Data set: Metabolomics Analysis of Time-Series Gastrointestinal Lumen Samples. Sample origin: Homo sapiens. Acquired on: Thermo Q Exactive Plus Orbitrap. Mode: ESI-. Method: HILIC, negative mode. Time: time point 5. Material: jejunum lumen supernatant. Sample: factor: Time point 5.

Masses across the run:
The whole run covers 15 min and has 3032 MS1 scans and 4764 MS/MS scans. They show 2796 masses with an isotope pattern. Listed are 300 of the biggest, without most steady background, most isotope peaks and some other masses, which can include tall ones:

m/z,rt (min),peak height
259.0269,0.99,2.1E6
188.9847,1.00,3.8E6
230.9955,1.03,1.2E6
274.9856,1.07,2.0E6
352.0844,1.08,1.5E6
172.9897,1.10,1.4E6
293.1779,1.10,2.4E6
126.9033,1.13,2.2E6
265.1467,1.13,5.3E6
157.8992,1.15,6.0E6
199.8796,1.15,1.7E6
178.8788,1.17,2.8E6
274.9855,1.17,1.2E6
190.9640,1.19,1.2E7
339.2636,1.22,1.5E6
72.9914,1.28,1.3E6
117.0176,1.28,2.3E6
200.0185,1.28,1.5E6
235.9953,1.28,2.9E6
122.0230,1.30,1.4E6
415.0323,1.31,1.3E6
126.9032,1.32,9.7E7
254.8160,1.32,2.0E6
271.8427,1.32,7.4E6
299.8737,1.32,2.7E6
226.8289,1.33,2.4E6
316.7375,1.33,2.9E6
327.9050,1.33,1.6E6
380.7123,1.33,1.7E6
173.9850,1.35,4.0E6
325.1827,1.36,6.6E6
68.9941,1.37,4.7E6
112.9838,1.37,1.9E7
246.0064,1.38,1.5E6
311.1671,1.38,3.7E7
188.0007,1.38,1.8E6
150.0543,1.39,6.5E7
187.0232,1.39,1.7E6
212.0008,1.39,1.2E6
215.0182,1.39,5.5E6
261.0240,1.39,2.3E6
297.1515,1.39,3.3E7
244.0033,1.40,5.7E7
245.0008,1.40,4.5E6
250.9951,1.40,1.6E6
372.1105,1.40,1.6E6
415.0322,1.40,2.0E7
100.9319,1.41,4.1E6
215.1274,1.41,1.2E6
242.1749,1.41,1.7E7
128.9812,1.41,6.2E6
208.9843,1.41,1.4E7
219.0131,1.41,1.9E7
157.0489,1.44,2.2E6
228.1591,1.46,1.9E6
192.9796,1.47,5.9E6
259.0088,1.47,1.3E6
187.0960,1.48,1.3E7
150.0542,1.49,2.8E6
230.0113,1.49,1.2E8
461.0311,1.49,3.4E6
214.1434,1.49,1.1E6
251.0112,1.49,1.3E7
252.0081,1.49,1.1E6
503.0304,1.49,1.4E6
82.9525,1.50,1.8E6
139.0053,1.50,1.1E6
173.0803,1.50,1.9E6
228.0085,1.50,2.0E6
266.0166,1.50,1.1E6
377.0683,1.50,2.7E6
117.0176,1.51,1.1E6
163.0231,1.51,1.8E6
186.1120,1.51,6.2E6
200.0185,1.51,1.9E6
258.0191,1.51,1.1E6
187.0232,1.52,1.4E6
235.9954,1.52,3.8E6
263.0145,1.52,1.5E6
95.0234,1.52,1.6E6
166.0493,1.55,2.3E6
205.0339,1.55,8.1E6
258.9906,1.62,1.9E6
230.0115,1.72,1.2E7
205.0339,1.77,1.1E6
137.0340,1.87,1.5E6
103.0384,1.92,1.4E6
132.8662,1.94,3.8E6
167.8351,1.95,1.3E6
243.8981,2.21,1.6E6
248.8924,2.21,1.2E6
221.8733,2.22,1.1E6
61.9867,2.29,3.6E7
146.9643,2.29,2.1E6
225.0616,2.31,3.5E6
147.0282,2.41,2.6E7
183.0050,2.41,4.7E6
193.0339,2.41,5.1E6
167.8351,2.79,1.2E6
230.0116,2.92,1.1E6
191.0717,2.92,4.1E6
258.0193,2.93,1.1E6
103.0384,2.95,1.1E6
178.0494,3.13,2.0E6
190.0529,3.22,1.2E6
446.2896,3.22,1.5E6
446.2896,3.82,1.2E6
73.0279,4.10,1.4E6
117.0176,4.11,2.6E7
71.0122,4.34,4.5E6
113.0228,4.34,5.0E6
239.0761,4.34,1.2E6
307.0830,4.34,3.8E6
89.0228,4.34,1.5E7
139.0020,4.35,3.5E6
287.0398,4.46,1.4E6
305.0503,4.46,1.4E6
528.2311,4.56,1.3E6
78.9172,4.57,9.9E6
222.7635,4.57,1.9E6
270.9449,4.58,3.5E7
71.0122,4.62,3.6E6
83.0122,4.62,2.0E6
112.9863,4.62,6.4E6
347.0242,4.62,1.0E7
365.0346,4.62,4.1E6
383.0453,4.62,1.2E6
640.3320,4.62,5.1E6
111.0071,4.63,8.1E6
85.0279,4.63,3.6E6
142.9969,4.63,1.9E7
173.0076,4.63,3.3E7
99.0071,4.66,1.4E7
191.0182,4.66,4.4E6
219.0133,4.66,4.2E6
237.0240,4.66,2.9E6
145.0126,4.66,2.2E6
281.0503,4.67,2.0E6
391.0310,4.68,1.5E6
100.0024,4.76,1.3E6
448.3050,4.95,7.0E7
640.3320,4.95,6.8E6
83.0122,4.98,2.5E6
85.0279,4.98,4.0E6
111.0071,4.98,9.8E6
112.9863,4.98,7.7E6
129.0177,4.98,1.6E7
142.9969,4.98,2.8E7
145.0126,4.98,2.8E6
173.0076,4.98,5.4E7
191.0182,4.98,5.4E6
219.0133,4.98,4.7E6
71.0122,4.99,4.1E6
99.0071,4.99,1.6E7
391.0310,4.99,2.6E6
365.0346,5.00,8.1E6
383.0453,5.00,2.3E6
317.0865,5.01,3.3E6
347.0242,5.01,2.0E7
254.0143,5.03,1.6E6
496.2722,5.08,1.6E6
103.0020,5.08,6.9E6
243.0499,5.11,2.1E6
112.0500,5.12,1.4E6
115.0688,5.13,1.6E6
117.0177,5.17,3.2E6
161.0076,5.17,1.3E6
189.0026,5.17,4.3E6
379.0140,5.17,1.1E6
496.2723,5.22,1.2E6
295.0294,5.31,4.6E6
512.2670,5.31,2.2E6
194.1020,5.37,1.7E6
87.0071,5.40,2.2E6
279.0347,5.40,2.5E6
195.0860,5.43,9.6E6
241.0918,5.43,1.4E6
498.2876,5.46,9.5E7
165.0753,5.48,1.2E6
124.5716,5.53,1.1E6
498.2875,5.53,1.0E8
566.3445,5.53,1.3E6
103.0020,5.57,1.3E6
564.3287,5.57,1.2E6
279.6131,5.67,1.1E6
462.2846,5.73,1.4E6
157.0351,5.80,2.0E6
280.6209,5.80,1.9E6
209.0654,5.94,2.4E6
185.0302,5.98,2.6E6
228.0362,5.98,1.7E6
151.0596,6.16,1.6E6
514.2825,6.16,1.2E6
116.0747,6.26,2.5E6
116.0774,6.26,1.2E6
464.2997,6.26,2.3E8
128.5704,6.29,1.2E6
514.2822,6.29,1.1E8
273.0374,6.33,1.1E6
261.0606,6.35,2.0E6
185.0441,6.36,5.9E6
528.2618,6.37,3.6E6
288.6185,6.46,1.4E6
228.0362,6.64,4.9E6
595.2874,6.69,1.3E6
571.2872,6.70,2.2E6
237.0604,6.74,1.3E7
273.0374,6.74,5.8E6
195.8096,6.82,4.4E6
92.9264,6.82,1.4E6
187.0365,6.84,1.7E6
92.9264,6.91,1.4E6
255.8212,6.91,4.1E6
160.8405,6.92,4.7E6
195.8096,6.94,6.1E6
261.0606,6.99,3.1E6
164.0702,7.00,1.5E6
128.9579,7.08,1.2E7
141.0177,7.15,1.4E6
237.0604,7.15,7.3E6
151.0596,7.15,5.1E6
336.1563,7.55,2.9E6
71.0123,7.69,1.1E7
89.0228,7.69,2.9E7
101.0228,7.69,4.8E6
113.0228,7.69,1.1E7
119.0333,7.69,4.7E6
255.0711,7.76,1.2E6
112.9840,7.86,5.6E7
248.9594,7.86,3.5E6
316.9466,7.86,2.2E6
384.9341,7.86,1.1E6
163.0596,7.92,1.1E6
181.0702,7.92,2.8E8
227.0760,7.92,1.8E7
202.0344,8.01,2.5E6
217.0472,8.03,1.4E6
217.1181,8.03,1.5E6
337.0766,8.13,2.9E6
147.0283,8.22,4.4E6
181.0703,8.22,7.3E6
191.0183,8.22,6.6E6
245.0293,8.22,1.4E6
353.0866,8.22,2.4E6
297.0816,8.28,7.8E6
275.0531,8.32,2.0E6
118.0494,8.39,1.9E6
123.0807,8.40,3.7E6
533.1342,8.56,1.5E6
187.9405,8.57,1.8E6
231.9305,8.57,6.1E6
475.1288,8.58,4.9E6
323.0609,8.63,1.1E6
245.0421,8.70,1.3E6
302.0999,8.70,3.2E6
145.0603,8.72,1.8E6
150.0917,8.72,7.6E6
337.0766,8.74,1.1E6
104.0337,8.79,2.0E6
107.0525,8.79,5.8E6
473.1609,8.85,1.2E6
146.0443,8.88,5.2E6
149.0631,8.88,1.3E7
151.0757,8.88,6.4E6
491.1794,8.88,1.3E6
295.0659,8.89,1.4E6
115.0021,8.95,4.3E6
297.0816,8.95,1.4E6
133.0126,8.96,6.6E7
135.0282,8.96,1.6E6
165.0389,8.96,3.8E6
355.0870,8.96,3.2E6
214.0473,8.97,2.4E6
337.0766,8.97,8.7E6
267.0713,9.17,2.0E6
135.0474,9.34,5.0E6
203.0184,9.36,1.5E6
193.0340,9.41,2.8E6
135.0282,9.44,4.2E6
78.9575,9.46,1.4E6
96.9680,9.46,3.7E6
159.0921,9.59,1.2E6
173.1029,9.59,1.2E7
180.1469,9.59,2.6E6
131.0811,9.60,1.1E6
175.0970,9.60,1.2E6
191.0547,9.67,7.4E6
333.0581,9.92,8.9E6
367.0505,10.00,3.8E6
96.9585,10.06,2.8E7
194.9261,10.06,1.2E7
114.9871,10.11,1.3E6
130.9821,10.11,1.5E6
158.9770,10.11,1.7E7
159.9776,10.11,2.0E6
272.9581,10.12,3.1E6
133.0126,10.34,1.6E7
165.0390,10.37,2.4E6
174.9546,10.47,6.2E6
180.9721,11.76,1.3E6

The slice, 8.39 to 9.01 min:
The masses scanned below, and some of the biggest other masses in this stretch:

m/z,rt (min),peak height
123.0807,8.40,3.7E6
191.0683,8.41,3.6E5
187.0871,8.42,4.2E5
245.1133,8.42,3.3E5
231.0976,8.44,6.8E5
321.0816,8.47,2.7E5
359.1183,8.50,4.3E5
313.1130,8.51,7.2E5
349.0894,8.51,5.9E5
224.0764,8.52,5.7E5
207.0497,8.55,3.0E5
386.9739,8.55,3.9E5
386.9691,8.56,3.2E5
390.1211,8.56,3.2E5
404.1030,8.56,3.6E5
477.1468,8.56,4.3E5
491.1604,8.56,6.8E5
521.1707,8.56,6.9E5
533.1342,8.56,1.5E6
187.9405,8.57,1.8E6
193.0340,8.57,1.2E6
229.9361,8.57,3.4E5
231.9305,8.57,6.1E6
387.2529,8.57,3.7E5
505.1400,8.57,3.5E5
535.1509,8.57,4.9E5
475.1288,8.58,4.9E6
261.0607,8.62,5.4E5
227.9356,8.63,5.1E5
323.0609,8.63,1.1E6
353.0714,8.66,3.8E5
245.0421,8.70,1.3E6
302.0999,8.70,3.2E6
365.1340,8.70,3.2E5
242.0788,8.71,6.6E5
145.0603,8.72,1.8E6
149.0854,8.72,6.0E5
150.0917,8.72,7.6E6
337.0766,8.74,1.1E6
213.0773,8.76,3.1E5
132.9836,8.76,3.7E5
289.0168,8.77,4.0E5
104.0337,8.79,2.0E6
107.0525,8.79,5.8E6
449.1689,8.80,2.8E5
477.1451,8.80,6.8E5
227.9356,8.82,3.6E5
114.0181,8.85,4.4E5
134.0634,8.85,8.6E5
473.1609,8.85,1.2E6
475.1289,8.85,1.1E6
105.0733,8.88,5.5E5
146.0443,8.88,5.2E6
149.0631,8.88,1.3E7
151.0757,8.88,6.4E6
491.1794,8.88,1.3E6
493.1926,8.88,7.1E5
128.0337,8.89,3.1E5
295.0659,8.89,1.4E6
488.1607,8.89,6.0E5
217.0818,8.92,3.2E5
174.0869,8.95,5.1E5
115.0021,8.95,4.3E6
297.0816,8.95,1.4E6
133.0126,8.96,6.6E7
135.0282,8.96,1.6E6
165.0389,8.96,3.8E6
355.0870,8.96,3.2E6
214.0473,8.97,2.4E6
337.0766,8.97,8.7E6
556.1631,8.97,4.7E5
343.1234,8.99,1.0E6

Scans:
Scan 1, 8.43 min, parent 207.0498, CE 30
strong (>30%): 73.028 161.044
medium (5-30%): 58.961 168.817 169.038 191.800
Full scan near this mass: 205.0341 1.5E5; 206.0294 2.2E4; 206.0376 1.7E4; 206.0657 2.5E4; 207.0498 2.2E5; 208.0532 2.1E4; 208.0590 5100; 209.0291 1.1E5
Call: Composition C7H11O7-; not identified further.

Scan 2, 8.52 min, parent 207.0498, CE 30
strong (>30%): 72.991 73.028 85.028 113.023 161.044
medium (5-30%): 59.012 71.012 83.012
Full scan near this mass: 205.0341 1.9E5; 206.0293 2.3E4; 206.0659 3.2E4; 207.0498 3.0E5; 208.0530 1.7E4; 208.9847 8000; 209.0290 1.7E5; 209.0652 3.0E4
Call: Fragment formulas: 161.044 C6H9O5-, 113.023 C5H5O3-, 73.028 C3H5O2-. Composition C7H11O7-; not identified further.

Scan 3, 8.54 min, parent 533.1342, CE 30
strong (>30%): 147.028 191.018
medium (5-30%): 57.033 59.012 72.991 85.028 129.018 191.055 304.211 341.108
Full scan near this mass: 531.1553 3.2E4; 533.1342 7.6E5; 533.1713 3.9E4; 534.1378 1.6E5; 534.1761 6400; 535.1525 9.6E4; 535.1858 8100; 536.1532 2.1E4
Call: Fragment formulas: 191.055 C7H11O6-, 191.018 C6H7O7-, 147.028 C5H7O5-, 129.018 C5H5O4-, 85.028 C4H5O2-, 57.033 C3H5O-. Likely formula C18H30O18 ([M-H]-, ion C18H29O18-).

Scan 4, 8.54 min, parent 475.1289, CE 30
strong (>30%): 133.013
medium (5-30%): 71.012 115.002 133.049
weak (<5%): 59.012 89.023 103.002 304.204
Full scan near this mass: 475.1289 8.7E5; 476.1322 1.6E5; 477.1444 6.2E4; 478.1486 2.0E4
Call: Best ion formula, uncertain: C16H27O16-.

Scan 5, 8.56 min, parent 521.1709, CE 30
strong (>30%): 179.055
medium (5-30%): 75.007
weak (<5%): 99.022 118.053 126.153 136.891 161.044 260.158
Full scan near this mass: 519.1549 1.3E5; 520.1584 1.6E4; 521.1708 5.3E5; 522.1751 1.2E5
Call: Best ion formula, uncertain: C18H33O17-.

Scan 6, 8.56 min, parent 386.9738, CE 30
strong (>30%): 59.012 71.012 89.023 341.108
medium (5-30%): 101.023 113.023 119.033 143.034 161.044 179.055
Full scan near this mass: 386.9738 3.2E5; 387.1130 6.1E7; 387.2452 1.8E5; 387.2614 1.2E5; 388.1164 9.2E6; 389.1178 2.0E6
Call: Low-mass fragments fit 89.023 C3H5O3-, 71.012 C3H3O2-, 59.012 C2H3O2-. Formula: undetermined. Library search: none. The spectrum may be mixed.

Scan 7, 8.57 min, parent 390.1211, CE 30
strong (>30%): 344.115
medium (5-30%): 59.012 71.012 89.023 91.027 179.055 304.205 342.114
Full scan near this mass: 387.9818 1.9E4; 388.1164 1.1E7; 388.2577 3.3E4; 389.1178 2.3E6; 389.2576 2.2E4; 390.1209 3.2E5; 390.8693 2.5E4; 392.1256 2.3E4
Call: Losses from the precursor: CH2O2 to 344.115, CH4S to 342.114. Low-mass fragments fit 89.023 C3H5O3-, 71.012 C3H3O2-, 59.012 C2H3O2-. Candidate ion formulas, none certain: C16H24NO8S-, score 0.54. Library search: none.

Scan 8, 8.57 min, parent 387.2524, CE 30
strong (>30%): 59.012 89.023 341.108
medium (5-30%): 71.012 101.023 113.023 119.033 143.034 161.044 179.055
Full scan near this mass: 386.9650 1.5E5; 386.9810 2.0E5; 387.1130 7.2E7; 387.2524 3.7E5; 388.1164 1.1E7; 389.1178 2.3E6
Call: Low-mass fragments fit 89.023 C3H5O3-, 71.012 C3H3O2-, 59.012 C2H3O2-. Formula: undetermined. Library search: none. The spectrum may be mixed.

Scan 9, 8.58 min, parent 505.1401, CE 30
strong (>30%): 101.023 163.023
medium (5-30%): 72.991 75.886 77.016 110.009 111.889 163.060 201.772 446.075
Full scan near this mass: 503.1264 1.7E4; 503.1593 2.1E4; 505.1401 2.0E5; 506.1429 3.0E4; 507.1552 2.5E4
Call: Low-mass fragments fit 72.991 C2HO3-. Candidate ion formulas, none certain: C16H30N2O14P-, score 0.18. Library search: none.

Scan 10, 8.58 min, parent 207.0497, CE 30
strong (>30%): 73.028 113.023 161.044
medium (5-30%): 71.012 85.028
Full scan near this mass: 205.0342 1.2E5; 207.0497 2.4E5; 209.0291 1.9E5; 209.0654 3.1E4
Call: Composition C7H11O7-; not identified further.

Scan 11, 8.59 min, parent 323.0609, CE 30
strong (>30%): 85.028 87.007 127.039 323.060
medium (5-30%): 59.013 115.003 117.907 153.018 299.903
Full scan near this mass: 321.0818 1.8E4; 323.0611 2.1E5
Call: Likely formula C11H16O11 ([M-H]-, ion C11H15O11-).
Candidates for C11H16O11 [M-H]-, with the chance of each:
- 0.06 O=C(O)CC(O)(CC(=O)C(=O)C(O)C(O)C(O)CO)C(=O)O (in silico)
- 0.05 CC(=O)C(=O)OOC(=O)CC1(O)OC(CO)C(O)C(O)C1O
- 0.89 something else

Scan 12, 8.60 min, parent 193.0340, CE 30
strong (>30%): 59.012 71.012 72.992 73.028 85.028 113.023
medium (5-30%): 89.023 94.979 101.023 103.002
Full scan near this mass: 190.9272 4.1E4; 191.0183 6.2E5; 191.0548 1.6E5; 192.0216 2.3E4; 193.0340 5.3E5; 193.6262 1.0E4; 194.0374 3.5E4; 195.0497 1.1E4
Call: Composition C6H9O7-; not identified further.

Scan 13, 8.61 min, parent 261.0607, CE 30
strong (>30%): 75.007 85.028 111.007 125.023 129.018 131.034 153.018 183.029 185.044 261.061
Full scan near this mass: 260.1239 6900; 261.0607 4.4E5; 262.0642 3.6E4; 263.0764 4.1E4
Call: Composition C10H13O8-; not identified further.

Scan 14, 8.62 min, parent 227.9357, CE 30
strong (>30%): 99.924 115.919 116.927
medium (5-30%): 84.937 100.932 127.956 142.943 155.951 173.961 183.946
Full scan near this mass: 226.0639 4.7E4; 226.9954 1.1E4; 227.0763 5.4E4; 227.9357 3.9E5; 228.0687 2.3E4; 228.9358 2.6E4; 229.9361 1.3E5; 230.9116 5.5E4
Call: Likely inorganic or metal-containing ion.

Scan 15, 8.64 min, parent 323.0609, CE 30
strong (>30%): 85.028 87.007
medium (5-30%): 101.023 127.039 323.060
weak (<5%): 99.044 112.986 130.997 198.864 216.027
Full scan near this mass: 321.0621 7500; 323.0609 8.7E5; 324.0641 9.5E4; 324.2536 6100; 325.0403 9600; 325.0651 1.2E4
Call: Likely formula C11H16O11 ([M-H]-, ion C11H15O11-).
Candidates for C11H16O11 [M-H]-, with the chance of each:
- 0.06 O=C(O)CC(O)(CC(=O)C(=O)C(O)C(O)C(O)CO)C(=O)O (in silico)
- 0.05 CC(=O)C(=O)OOC(=O)CC1(O)OC(CO)C(O)C(O)C1O
- 0.89 something else

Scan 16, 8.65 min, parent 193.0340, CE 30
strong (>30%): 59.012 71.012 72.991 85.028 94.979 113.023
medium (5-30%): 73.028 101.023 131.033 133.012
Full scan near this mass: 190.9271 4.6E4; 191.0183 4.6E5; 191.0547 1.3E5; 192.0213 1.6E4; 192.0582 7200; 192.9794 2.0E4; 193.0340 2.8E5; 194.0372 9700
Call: Composition C6H9O7-; not identified further.

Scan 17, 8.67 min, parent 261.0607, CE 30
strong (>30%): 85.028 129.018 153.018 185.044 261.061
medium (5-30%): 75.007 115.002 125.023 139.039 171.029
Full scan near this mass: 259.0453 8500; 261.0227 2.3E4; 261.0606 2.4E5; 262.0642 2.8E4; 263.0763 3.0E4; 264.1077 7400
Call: Fragment formulas: 185.044 C8H9O5-, 153.018 C7H5O4-, 129.018 C5H5O4-, 85.028 C4H5O2-. Likely formula C10H14O8 ([M-H]-, ion C10H13O8-).

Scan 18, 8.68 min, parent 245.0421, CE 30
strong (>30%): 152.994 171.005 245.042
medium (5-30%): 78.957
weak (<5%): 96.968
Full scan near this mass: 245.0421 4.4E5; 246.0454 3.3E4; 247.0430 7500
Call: Composition C6H14O8P-; not identified further.

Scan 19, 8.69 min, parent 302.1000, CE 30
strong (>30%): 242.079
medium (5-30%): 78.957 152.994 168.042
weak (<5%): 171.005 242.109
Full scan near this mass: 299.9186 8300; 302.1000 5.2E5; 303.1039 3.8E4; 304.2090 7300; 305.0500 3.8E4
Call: Fragments: 242.079 C7H17NO6P-, 168.042 C4H11NO4P-. Composition C9H21NO8P-; not identified further.
Candidates, with the chance of each:
- 0.28 Glycero-3-phosphocholine, C[N+](C)(C)CCOP(=O)([O-])OCC(O)CO as [M+HCOO]-
- 0.09 CN(C)CCOP(=O)(O)OCC(O)CO as [M+CH3COO]-
- 0.05 beta-glycerylphosphocholine, C[N+](C)(C)CCOP(=O)([O-])OC(CO)CO as [M+HCOO]-
- 0.58 something else

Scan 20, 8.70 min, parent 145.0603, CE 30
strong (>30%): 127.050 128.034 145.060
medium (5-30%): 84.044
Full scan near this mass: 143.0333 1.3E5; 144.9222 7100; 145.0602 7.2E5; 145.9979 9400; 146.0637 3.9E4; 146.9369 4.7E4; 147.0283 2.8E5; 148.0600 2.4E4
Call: Assigned ions: 128.034 C5H6NO3-, 127.050 C5H7N2O2-. Likely formula C5H10N2O3 ([M-H]-, ion C5H9N2O3-).
Candidates for C5H10N2O3 [M-H]-, with the chance of each:
- 0.25 Glutamine, NC(=O)CCC(N)C(=O)O
- 0.08 Ala-gly, CC(N)C(=O)NCC(=O)O
- 0.67 something else

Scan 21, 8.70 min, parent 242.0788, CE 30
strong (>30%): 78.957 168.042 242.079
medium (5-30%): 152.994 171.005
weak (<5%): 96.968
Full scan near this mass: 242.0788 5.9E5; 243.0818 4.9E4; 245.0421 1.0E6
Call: Elutes with scan 19, which has this ion among its fragments, so it may be a piece broken off in the ion source. From this scan alone: Composition C7H17NO6P-; not identified further.

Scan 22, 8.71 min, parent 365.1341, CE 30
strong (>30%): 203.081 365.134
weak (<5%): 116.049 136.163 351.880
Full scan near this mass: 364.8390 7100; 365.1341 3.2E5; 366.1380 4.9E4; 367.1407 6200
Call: Losses from the precursor: C6H10O5 to 203.081. Likely formula C17H22N2O7 ([M-H]-, ion C17H21N2O7-). Likely class: Carboxylic acids and derivatives. A better scan would help confirm this.
Candidates for C17H22N2O7 [M-H]-, with the chance of each:
- 0.06 1-beta-D-Glucopyranosyl-L-tryptophan, NC(Cc1cn(C2OC(CO)C(O)C(O)C2O)c2ccccc12)C(=O)O
- 0.05 N-(1-Deoxy-1-fructosyl)tryptophan, O=C(O)C(Cc1c[nH]c2ccccc12)NCC1(O)OC(CO)C(O)C1O
- 0.04 NC(Cc1c[nH]c2ccccc12)C(=O)OCC1OC(O)C(O)C(O)C1O
- 0.03 NC(Cc1c[nH]c2ccccc12)C(=O)OCC1OC(O)(CO)C(O)C1O
- 0.03 NC(Cc1c[nH]c2ccccc12)C(=O)OC1C(O)OC(CO)C(O)C1O
- 0.79 something else

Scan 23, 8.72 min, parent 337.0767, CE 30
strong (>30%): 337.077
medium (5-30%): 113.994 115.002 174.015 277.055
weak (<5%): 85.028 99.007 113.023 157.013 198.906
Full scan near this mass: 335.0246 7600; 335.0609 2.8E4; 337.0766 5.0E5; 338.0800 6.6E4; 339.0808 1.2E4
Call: Assigned product ions: 277.055 C10H13O9-, 99.007 C4H3O3-. Formula C12H18O11, ion [M-H]-. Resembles ascorbyl glucoside (O=C1OC(C(O)CO)C(O)=C1OC1OC(CO)C(O)C(O)C1O) but not peak for peak; possibly an isomer.

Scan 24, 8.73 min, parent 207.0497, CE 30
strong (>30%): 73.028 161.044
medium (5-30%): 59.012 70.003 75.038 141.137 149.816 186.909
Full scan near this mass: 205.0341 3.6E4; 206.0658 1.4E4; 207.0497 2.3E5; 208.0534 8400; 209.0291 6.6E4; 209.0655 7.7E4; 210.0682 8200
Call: Composition C7H11O7-; not identified further.

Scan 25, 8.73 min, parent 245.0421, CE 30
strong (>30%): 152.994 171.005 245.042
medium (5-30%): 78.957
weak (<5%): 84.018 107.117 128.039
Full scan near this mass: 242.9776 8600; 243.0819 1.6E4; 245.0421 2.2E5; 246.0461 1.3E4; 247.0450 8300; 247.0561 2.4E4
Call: Fragment formulas: 171.005 C3H8O6P-, 152.994 C3H6O5P-. Composition C6H14O8P-; not identified further.

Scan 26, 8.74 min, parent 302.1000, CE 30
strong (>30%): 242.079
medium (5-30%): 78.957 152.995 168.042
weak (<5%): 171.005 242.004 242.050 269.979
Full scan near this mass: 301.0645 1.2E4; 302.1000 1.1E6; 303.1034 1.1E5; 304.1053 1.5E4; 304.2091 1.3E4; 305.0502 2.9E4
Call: Composition C9H21NO8P-; not identified further. Likely class: Organic phosphoric acids and derivatives.
Candidates, with the chance of each:
- 0.28 Glycero-3-phosphocholine, C[N+](C)(C)CCOP(=O)([O-])OCC(O)CO as [M+HCOO]-
- 0.09 CN(C)CCOP(=O)(O)OCC(O)CO as [M+CH3COO]-
- 0.05 beta-glycerylphosphocholine, C[N+](C)(C)CCOP(=O)([O-])OC(CO)CO as [M+HCOO]-
- 0.58 something else

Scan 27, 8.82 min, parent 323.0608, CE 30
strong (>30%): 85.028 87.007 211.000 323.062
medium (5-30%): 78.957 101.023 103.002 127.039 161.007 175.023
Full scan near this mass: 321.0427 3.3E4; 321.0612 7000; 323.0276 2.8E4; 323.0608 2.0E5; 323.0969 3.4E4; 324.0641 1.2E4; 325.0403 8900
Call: Losses from the precursor: C6H10O5 to 161.007. Fragments: 87.007 C3H3O3-, 85.028 C4H5O2-. Likely formula C11H16O11 ([M-H]-, ion C11H15O11-).

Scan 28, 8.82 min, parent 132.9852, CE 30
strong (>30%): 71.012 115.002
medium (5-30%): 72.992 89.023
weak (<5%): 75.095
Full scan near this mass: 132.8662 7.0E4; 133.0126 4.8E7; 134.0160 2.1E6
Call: Formula: undetermined. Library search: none. The spectrum may be mixed.

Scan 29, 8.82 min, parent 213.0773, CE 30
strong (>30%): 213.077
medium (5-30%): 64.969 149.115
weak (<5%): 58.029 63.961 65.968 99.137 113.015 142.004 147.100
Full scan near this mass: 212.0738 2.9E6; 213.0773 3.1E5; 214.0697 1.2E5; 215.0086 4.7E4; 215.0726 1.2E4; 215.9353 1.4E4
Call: Low-mass fragments fit 149.115 C7H17O3-, 58.029 C2H4NO-. Candidate ion formulas, none certain: C7H17O5S-, score 0.09. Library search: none.

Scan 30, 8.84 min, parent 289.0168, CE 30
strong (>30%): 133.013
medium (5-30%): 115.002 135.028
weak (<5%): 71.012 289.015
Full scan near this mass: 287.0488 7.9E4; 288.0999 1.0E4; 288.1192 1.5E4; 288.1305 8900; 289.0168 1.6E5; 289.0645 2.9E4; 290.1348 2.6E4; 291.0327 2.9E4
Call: Best ion formula, uncertain: C10H9O10-.
Candidates for C10H10O10 [M-H]-, with the chance of each:
- 0.10 O=CCC1(O)CC(=O)OC(C(=O)O)CC(=O)OOC1=O
- 0.04 1,4,7,10,13-pentaoxacyclopentadecane-2,5,8,11,14-pentone, O=C1COC(=O)COC(=O)COC(=O)COC(=O)CO1
- 0.86 something else

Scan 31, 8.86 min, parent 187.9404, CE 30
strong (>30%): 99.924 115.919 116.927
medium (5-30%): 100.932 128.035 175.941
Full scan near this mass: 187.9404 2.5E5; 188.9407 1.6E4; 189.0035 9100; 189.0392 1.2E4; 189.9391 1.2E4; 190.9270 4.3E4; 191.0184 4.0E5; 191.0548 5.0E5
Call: Likely inorganic or metal-containing ion.

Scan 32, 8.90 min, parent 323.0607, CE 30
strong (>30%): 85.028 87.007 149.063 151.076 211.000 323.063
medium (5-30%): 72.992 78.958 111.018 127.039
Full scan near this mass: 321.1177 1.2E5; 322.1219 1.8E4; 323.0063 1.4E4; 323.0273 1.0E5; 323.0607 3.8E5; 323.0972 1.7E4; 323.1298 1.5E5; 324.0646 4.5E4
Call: Likely formula C11H16O11 ([M-H]-, ion C11H15O11-).

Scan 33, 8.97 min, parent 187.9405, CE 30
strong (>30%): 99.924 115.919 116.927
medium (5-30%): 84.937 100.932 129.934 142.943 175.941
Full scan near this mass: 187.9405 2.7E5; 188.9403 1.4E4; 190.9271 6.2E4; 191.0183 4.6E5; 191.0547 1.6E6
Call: Likely inorganic or metal-containing ion.

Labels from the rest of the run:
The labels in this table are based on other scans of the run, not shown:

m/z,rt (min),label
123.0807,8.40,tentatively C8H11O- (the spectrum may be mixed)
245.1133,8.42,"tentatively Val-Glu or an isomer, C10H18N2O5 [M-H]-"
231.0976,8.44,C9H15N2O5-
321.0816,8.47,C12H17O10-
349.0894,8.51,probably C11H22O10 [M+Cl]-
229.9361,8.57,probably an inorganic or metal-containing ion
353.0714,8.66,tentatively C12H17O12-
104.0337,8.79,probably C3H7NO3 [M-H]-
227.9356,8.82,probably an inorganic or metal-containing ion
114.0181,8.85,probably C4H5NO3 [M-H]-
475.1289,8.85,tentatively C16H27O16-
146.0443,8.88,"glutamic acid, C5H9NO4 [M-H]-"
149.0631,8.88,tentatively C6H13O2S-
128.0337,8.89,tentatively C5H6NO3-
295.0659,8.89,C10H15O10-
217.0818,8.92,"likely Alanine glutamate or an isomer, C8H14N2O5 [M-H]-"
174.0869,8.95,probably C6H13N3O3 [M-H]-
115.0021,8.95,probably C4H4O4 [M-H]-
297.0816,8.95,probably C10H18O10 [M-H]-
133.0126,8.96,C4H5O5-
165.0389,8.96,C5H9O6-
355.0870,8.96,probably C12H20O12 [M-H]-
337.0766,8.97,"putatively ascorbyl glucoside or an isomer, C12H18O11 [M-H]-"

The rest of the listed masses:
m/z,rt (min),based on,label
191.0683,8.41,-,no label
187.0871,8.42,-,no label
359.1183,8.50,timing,probably [M+HCOO]- of the molecule that gives 349.0894 (C11H22O10)
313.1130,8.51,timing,probably [M-H]- of the molecule that gives 349.0894 (C11H22O10)
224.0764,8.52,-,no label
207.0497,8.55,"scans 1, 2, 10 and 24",C7H11O7-
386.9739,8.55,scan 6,no label
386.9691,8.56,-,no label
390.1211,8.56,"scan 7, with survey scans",probably an isotope peak of 387.1130
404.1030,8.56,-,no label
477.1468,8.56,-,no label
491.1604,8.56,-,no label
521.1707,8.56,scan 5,tentatively C18H33O17-
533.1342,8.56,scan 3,probably C18H30O18 [M-H]-
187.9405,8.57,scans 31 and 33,probably an inorganic or metal-containing ion
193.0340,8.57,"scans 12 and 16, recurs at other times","C6H9O7- (perhaps background, or a peak's tail)"
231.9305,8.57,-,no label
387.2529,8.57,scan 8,no label
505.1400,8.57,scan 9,no label
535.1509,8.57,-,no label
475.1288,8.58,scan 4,tentatively C16H27O16-
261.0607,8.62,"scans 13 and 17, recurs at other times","probably C10H14O8 [M-H]- (perhaps background, or a peak's tail)"
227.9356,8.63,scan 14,probably an inorganic or metal-containing ion
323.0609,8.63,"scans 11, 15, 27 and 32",probably C11H16O11 [M-H]-
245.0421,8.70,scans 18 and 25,C6H14O8P-
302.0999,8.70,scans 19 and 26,C9H21NO8P-
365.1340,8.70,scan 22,probably C17H22N2O7 [M-H]-
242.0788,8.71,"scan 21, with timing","C7H17NO6P-, probably an in-source fragment of the molecule that gives 302.0999 (C9H21NO8P-)"
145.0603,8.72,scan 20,probably C5H10N2O3 [M-H]-
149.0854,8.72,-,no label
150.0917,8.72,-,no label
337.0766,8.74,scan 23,"tentatively ascorbyl glucoside or an isomer, C12H18O11 [M-H]-"
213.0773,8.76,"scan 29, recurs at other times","no label (perhaps background, or a peak's tail)"
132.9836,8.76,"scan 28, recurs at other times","no label (perhaps background, or a peak's tail)"
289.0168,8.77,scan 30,tentatively C10H9O10-
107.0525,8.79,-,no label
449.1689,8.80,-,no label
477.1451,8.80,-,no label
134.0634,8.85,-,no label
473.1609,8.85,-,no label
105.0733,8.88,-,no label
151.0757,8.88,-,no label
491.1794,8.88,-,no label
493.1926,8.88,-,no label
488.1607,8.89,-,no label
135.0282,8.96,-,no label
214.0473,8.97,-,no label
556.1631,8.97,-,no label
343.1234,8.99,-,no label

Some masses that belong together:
- At 8.51 min, 3 masses probably come from one molecule, C11H22O10: 349.0894 [M+Cl]-, 313.1130 [M-H]- and 359.1183 [M+HCOO]-.